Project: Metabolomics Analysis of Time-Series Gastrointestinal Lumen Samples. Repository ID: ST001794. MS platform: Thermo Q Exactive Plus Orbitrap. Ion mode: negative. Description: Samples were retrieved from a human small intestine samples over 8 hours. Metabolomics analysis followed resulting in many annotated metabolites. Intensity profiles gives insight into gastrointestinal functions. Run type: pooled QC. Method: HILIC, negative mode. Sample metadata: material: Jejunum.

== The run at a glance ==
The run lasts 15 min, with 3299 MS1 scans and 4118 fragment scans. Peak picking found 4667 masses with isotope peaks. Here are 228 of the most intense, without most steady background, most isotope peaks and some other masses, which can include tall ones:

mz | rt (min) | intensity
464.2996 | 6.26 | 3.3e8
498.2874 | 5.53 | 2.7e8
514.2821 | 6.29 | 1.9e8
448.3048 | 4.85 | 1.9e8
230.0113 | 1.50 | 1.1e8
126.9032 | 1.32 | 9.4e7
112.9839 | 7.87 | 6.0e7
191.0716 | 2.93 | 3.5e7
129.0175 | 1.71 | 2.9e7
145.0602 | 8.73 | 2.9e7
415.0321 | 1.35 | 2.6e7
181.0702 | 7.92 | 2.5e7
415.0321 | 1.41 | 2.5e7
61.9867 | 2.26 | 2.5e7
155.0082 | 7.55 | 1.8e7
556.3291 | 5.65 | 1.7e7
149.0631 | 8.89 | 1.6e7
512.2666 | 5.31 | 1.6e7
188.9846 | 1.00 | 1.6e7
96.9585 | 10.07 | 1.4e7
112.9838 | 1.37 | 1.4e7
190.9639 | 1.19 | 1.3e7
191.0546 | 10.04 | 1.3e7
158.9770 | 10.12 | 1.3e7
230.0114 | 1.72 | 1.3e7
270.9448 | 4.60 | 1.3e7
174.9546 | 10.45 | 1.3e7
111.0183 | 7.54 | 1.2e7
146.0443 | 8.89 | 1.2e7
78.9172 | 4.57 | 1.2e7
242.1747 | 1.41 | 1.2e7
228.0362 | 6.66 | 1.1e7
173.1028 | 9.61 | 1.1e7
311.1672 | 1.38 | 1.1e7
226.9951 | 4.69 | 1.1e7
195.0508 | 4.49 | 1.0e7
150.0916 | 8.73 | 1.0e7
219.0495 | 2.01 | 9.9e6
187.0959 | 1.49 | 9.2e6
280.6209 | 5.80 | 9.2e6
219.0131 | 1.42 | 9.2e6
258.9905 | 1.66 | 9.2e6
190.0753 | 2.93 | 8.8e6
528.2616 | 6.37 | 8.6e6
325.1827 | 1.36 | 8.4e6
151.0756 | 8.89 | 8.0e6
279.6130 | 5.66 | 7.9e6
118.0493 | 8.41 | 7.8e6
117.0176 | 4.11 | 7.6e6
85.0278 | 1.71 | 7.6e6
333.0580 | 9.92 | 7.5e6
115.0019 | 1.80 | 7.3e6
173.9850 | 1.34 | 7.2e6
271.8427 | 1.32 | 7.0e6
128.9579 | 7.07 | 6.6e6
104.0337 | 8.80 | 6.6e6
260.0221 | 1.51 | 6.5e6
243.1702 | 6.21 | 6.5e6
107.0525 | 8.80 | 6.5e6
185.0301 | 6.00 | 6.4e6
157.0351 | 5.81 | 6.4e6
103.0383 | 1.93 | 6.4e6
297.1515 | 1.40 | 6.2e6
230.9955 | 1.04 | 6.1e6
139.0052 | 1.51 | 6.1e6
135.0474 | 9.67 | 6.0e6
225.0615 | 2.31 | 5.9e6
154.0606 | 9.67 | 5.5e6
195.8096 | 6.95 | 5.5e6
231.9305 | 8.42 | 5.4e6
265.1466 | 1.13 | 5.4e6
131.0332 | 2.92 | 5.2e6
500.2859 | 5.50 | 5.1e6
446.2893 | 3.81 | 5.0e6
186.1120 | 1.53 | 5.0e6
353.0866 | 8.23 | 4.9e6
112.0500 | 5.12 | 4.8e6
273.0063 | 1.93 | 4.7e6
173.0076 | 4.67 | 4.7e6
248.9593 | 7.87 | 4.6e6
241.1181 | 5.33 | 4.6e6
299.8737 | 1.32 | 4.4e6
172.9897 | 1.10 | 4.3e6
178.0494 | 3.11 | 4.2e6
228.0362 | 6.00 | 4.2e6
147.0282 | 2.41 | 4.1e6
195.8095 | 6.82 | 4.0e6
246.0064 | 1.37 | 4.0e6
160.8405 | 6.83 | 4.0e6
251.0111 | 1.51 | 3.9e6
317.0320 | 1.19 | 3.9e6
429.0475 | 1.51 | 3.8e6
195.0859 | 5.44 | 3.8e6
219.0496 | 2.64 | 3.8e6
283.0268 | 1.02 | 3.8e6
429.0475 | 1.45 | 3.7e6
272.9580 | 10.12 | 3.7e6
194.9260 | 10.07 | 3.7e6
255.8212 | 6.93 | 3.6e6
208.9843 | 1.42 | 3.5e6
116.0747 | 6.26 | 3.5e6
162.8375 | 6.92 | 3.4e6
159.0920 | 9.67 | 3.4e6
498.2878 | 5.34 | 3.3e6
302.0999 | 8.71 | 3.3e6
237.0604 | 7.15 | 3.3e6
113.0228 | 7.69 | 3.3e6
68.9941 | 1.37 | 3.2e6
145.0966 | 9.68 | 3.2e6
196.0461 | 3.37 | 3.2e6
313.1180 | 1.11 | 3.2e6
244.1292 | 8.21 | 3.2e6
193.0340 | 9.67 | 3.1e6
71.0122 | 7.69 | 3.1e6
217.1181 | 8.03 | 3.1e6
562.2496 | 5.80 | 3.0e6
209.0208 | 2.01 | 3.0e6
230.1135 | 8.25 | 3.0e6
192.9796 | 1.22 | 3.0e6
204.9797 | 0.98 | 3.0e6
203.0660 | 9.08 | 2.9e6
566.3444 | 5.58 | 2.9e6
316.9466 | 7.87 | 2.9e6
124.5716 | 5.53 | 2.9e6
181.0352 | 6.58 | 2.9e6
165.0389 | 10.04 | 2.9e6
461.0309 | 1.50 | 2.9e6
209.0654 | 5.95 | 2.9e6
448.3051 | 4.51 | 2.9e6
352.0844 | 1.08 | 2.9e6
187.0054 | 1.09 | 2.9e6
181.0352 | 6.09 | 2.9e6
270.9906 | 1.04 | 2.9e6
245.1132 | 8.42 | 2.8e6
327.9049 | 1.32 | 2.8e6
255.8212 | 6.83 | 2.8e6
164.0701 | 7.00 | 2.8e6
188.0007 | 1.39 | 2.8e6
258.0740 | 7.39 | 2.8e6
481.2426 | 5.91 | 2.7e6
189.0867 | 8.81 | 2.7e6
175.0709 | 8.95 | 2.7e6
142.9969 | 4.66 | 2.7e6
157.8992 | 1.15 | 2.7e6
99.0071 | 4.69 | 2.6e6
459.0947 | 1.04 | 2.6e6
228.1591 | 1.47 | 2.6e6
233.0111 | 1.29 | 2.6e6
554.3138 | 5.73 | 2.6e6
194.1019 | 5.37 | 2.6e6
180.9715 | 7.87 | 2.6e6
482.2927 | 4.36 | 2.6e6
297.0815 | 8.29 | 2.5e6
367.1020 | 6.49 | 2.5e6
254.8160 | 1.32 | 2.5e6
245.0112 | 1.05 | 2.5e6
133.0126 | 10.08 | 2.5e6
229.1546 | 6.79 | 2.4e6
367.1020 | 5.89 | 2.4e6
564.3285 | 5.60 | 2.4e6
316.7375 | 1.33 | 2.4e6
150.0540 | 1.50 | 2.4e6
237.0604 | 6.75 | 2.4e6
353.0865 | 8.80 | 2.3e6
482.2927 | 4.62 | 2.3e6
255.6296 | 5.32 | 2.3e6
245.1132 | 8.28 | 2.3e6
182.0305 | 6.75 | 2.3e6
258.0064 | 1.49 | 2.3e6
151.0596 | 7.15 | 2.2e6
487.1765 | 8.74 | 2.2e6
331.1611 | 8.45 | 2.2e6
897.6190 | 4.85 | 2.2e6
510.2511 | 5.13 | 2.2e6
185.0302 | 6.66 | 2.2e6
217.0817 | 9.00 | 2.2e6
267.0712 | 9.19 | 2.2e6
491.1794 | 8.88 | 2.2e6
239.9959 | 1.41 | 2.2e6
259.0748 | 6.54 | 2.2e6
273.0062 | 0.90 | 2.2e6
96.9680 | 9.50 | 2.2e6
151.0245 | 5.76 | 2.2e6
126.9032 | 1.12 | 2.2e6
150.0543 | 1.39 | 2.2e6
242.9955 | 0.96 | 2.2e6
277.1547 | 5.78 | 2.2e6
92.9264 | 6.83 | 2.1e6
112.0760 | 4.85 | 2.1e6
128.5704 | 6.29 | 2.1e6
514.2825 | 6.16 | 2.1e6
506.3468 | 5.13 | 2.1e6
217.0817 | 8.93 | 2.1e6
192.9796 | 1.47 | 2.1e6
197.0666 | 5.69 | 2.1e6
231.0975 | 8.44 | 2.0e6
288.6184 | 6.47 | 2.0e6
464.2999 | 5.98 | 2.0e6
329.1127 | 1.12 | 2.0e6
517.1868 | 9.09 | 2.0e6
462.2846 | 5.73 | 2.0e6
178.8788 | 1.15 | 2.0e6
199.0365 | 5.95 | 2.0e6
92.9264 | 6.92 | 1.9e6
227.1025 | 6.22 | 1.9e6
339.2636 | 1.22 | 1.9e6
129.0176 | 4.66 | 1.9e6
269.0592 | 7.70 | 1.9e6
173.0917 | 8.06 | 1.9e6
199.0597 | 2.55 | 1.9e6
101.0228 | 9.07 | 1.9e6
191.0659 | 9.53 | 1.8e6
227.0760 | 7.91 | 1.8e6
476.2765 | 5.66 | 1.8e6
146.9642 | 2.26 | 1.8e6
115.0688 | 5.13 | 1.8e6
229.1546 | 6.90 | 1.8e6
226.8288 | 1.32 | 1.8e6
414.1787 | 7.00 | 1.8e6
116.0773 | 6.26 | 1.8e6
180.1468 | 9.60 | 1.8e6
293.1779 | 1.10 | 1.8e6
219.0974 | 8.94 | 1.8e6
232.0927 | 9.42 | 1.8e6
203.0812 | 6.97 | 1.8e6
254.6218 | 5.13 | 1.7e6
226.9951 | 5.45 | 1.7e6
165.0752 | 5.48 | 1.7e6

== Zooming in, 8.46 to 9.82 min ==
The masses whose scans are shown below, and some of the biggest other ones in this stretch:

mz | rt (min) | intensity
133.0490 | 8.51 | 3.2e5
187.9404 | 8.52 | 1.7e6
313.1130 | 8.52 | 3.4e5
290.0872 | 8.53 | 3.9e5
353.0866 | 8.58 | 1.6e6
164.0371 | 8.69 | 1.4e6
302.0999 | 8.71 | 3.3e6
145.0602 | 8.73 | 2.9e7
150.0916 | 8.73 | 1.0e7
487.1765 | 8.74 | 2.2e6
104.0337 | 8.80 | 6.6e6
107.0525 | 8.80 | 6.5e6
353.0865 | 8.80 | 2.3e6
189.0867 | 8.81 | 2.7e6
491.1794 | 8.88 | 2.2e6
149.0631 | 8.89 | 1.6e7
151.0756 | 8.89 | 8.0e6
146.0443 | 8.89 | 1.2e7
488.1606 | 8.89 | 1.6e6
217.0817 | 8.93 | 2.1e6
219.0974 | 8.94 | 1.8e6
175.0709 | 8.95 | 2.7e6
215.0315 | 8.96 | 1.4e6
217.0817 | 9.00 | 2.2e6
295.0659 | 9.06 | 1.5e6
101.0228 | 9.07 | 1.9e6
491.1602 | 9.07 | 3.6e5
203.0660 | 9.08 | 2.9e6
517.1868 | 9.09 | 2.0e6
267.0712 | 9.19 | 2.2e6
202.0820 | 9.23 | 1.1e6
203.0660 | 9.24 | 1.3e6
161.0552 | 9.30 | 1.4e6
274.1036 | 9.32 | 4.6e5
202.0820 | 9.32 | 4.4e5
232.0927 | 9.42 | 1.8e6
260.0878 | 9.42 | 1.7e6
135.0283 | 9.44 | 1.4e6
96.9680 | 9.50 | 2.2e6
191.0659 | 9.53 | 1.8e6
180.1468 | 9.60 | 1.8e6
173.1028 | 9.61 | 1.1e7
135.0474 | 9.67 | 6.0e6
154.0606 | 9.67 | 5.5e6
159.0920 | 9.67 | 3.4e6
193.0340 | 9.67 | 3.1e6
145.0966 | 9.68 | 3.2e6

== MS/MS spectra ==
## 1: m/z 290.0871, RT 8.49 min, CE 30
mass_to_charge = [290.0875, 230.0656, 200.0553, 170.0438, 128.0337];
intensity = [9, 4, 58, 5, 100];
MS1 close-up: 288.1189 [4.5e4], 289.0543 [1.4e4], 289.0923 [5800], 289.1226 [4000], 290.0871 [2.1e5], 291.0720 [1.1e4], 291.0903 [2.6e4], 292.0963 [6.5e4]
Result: Fragments: 200.0553 C8H10NO5-, 128.0337 C5H6NO3-. Ion C11H16NO8-, likely [M-H]- of C11H17NO8; structure open.

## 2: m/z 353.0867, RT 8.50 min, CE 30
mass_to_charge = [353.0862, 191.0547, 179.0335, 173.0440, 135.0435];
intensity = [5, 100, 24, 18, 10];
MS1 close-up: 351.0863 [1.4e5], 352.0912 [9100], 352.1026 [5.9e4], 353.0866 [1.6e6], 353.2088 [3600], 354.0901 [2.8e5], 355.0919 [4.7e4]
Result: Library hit: Chlorogenic Acid; C16H18O9; [M-H]-; O=C(C=Cc1ccc(O)c(O)c1)OC1CC(O)(C(=O)O)CC(O)C1O. Ambiguous: Cryptochlorogenic acid (O=C(C=Cc1ccc(O)c(O)c1)OC1C(O)CC(O)(C(=O)O)CC1O) fits too.

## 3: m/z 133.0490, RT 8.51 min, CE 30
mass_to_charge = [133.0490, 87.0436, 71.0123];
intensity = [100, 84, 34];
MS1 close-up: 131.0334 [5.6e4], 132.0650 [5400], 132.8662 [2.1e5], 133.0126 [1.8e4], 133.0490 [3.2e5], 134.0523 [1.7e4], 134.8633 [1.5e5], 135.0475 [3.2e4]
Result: Composition C5H9O4-; not identified further.

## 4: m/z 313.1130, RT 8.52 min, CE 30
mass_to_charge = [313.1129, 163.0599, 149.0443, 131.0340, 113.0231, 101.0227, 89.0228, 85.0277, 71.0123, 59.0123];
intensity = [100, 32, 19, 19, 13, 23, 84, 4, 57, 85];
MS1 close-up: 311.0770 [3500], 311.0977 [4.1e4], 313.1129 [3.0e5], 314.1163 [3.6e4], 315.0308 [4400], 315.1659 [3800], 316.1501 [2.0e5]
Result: Level 3: related to the [M-H]- ion of maltitol, OCC(O)C(O)C(OC1OC(CO)C(O)C(O)C1O)C(O)CO, with -CH2O (-30.0106 Da). So [M-H]- of C11H22O10. The formula is firmer than the structure.

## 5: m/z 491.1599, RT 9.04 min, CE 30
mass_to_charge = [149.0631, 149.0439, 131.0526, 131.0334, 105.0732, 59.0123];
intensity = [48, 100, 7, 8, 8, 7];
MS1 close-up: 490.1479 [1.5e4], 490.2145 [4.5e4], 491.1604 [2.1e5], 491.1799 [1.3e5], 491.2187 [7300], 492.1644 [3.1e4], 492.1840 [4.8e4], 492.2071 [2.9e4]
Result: Ranked ion formulas (unconfirmed): C25H26F3N2O3S- 0.56. If right, neutral C25H27F3N2O3S, [M-H]-. Assuming C25H26F3N2O3S-: fragments: 149.0631 C6H13O2S-, 131.0334 C6H8FS-.

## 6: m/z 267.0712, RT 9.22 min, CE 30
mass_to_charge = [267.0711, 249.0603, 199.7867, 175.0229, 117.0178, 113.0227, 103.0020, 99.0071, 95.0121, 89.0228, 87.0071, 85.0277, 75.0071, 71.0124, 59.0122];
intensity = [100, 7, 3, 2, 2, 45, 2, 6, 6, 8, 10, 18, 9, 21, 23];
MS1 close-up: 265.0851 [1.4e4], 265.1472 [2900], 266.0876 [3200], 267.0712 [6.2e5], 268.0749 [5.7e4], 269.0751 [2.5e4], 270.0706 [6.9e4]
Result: Assigned product ions: 113.0227 C5H5O3-, 85.0277 C4H5O2-, 71.0124 C3H3O2-, 59.0122 C2H3O2-. Composition C9H15O9-; not identified further.

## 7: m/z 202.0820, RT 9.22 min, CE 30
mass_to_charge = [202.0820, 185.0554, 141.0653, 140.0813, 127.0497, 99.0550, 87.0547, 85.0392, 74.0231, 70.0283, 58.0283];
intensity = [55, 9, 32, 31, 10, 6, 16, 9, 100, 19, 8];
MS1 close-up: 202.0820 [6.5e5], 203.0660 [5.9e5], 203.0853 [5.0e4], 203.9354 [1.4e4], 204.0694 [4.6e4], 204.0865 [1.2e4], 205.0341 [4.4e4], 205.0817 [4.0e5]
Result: Composition C7H12N3O4-; not identified further.

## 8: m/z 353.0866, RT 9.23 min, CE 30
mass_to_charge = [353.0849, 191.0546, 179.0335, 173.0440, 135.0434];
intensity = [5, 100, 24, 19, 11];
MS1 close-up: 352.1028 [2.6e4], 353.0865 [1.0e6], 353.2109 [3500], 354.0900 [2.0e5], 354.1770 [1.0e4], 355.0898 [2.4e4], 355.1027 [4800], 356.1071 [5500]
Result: C16H18O9, seen as [M-H]-. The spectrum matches Chlorogenic Acid, O=C(C=Cc1ccc(O)c(O)c1)OC1CC(O)(C(=O)O)CC(O)C1O (MSI level 2). The spectrum does not separate it from Cryptochlorogenic acid (O=C(C=Cc1ccc(O)c(O)c1)OC1C(O)CC(O)(C(=O)O)CC1O).

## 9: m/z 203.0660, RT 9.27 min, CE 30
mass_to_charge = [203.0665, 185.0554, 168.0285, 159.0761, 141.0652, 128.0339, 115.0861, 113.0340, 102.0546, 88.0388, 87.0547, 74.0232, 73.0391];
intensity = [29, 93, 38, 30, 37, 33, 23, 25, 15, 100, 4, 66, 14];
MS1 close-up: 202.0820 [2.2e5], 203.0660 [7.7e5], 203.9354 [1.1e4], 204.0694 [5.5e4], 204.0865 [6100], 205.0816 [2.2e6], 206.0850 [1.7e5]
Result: Fragment formulas: 185.0554 C7H9N2O4-, 74.0232 C2H4NO2-. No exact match. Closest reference: Val-Glu, CC(C)C(N)C(=O)NC(CCC(=O)O)C(=O)O ([M-H]- 245.1143), shifted by -42.0470 (-C3H6). That gives C7H12N2O5 ([M-H]-). Treat the relationship as a lead only.

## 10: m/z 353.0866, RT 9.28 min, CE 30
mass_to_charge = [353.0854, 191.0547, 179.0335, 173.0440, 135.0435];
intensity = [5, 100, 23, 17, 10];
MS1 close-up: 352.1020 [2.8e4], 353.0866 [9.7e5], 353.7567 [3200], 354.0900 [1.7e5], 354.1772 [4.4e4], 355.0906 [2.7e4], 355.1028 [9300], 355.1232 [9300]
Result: Level 2: Chlorogenic Acid | C16H18O9 | [M-H]- | Oc1cc(C=CC(=O)OC2CC(O)(C(=O)O)CC(O)C2O)ccc1O

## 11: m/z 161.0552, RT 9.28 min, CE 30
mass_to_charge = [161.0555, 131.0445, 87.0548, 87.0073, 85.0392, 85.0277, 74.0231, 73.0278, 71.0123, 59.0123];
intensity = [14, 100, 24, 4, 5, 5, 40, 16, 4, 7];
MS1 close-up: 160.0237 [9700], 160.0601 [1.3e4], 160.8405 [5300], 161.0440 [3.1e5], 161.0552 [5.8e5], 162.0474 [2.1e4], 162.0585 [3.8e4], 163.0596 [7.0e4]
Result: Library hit: Serylglycine; C5H10N2O4; [M-H]-; NC(CO)C(=O)NCC(=O)O.

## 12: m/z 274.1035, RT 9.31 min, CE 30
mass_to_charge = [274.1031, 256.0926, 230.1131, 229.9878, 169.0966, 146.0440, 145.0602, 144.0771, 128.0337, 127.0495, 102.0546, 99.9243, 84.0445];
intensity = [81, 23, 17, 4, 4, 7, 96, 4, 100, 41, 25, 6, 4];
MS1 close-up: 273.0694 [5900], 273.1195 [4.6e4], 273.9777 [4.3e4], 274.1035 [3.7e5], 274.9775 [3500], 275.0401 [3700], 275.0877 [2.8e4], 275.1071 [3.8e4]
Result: Composition C10H16N3O6-; not identified further.

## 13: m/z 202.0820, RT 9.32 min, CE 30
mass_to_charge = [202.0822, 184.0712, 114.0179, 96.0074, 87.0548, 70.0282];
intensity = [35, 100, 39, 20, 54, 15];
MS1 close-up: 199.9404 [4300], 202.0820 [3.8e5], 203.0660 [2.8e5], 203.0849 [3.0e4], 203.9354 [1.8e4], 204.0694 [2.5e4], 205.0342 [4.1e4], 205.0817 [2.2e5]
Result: Assigned ions: 184.0712 C7H10N3O3-, 114.0179 C4H4NO3-, 96.0074 C4H2NO2-, 87.0548 C3H7N2O-, 70.0282 C3H4NO-. Composition C7H12N3O4-; not identified further.

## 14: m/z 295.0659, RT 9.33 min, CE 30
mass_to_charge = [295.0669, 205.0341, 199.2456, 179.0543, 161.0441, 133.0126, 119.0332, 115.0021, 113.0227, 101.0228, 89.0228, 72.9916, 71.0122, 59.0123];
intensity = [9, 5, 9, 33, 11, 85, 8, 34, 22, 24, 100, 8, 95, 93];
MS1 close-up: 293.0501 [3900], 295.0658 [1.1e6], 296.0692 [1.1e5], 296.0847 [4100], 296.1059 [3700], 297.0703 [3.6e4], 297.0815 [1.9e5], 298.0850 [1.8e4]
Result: Composition C10H15O10-; not identified further.

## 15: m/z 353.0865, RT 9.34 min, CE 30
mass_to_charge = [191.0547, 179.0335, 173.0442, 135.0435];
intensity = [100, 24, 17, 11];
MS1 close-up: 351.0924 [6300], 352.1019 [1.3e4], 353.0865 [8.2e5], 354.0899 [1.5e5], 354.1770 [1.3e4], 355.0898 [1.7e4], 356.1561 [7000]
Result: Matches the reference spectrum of Chlorogenic Acid. Formula C16H18O9, ion [M-H]-, structure O=C(C=Cc1ccc(O)c(O)c1)OC1CC(O)(C(=O)O)CC(O)C1O. Stereochemistry is not determined.

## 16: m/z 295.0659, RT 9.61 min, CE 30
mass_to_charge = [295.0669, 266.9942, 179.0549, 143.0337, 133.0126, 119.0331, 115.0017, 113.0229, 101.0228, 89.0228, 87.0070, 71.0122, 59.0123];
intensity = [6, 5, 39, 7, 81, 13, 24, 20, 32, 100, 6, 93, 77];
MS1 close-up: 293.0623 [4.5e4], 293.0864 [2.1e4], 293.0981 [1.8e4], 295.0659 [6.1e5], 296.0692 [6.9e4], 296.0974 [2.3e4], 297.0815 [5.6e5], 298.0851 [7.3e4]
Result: Composition C10H15O10-; not identified further.

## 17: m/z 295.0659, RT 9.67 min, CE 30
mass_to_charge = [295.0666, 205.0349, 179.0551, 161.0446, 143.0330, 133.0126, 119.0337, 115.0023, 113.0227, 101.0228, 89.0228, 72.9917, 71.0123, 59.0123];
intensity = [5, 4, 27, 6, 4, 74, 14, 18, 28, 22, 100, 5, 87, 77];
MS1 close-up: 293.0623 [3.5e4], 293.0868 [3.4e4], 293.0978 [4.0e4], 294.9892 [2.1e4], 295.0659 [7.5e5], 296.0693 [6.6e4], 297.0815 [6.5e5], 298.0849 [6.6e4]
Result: Peaks explained: 89.0228 C3H5O3-, 71.0123 C3H3O2-. Composition C10H15O10-; not identified further.

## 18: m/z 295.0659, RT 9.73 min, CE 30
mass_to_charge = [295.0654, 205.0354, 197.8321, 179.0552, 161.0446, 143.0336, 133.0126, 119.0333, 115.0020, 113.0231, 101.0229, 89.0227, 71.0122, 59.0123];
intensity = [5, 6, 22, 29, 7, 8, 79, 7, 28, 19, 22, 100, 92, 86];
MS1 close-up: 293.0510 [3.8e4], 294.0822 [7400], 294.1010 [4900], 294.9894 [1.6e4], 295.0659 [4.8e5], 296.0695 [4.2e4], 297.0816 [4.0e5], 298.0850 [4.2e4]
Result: Composition C10H15O10-; not identified further.

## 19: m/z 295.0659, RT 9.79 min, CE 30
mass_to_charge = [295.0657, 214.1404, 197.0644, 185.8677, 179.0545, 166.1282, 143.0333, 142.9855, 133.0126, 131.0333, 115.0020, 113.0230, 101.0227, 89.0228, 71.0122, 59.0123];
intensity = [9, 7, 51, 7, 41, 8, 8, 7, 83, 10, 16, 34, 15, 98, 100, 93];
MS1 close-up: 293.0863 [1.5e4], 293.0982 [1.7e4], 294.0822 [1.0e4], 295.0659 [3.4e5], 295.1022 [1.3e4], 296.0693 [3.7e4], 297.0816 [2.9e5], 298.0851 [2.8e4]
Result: Composition C10H15O10-; not identified further.

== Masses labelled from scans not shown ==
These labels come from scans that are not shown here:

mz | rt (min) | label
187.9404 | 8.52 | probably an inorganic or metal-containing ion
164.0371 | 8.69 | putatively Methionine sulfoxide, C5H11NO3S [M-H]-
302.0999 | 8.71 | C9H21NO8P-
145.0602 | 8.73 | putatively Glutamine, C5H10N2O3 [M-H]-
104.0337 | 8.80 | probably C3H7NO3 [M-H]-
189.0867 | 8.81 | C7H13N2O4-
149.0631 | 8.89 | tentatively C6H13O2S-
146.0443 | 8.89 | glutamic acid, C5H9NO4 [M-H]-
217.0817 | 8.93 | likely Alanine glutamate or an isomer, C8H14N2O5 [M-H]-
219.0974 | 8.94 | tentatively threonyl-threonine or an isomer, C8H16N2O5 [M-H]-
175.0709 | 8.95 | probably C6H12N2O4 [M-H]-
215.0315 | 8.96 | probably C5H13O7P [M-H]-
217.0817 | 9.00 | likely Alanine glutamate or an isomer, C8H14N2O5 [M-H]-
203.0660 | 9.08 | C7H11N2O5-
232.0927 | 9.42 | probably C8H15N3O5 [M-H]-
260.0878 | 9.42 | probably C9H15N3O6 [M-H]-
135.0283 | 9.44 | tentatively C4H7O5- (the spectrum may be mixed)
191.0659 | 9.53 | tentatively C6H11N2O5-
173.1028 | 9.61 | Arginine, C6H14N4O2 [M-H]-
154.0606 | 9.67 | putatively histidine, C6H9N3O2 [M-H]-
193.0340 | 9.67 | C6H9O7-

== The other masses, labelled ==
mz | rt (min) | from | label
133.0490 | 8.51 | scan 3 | C5H9O4-
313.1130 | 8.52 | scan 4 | probably C11H22O10 [M-H]-
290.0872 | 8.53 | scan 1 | probably C11H17NO8 [M-H]-
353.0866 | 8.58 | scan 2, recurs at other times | putatively Chlorogenic Acid or an isomer, C16H18O9 [M-H]- (perhaps background, or a peak's tail)
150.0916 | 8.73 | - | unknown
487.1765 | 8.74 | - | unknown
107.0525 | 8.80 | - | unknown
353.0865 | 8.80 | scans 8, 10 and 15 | putatively Chlorogenic Acid or an isomer, C16H18O9 [M-H]-
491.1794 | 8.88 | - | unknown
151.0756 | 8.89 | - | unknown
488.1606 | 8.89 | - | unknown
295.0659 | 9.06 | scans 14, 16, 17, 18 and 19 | C10H15O10-
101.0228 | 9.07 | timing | probably an in-source fragment of the molecule that gives 295.0659 (C10H15O10-)
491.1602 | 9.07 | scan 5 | unknown
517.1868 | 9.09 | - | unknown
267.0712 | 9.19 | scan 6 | C9H15O9-
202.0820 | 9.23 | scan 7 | C7H12N3O4-
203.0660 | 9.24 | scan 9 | probably C7H12N2O5 [M-H]-
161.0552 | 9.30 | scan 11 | putatively Serylglycine, C5H10N2O4 [M-H]-
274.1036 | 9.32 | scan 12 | C10H16N3O6-
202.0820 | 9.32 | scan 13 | C7H12N3O4-
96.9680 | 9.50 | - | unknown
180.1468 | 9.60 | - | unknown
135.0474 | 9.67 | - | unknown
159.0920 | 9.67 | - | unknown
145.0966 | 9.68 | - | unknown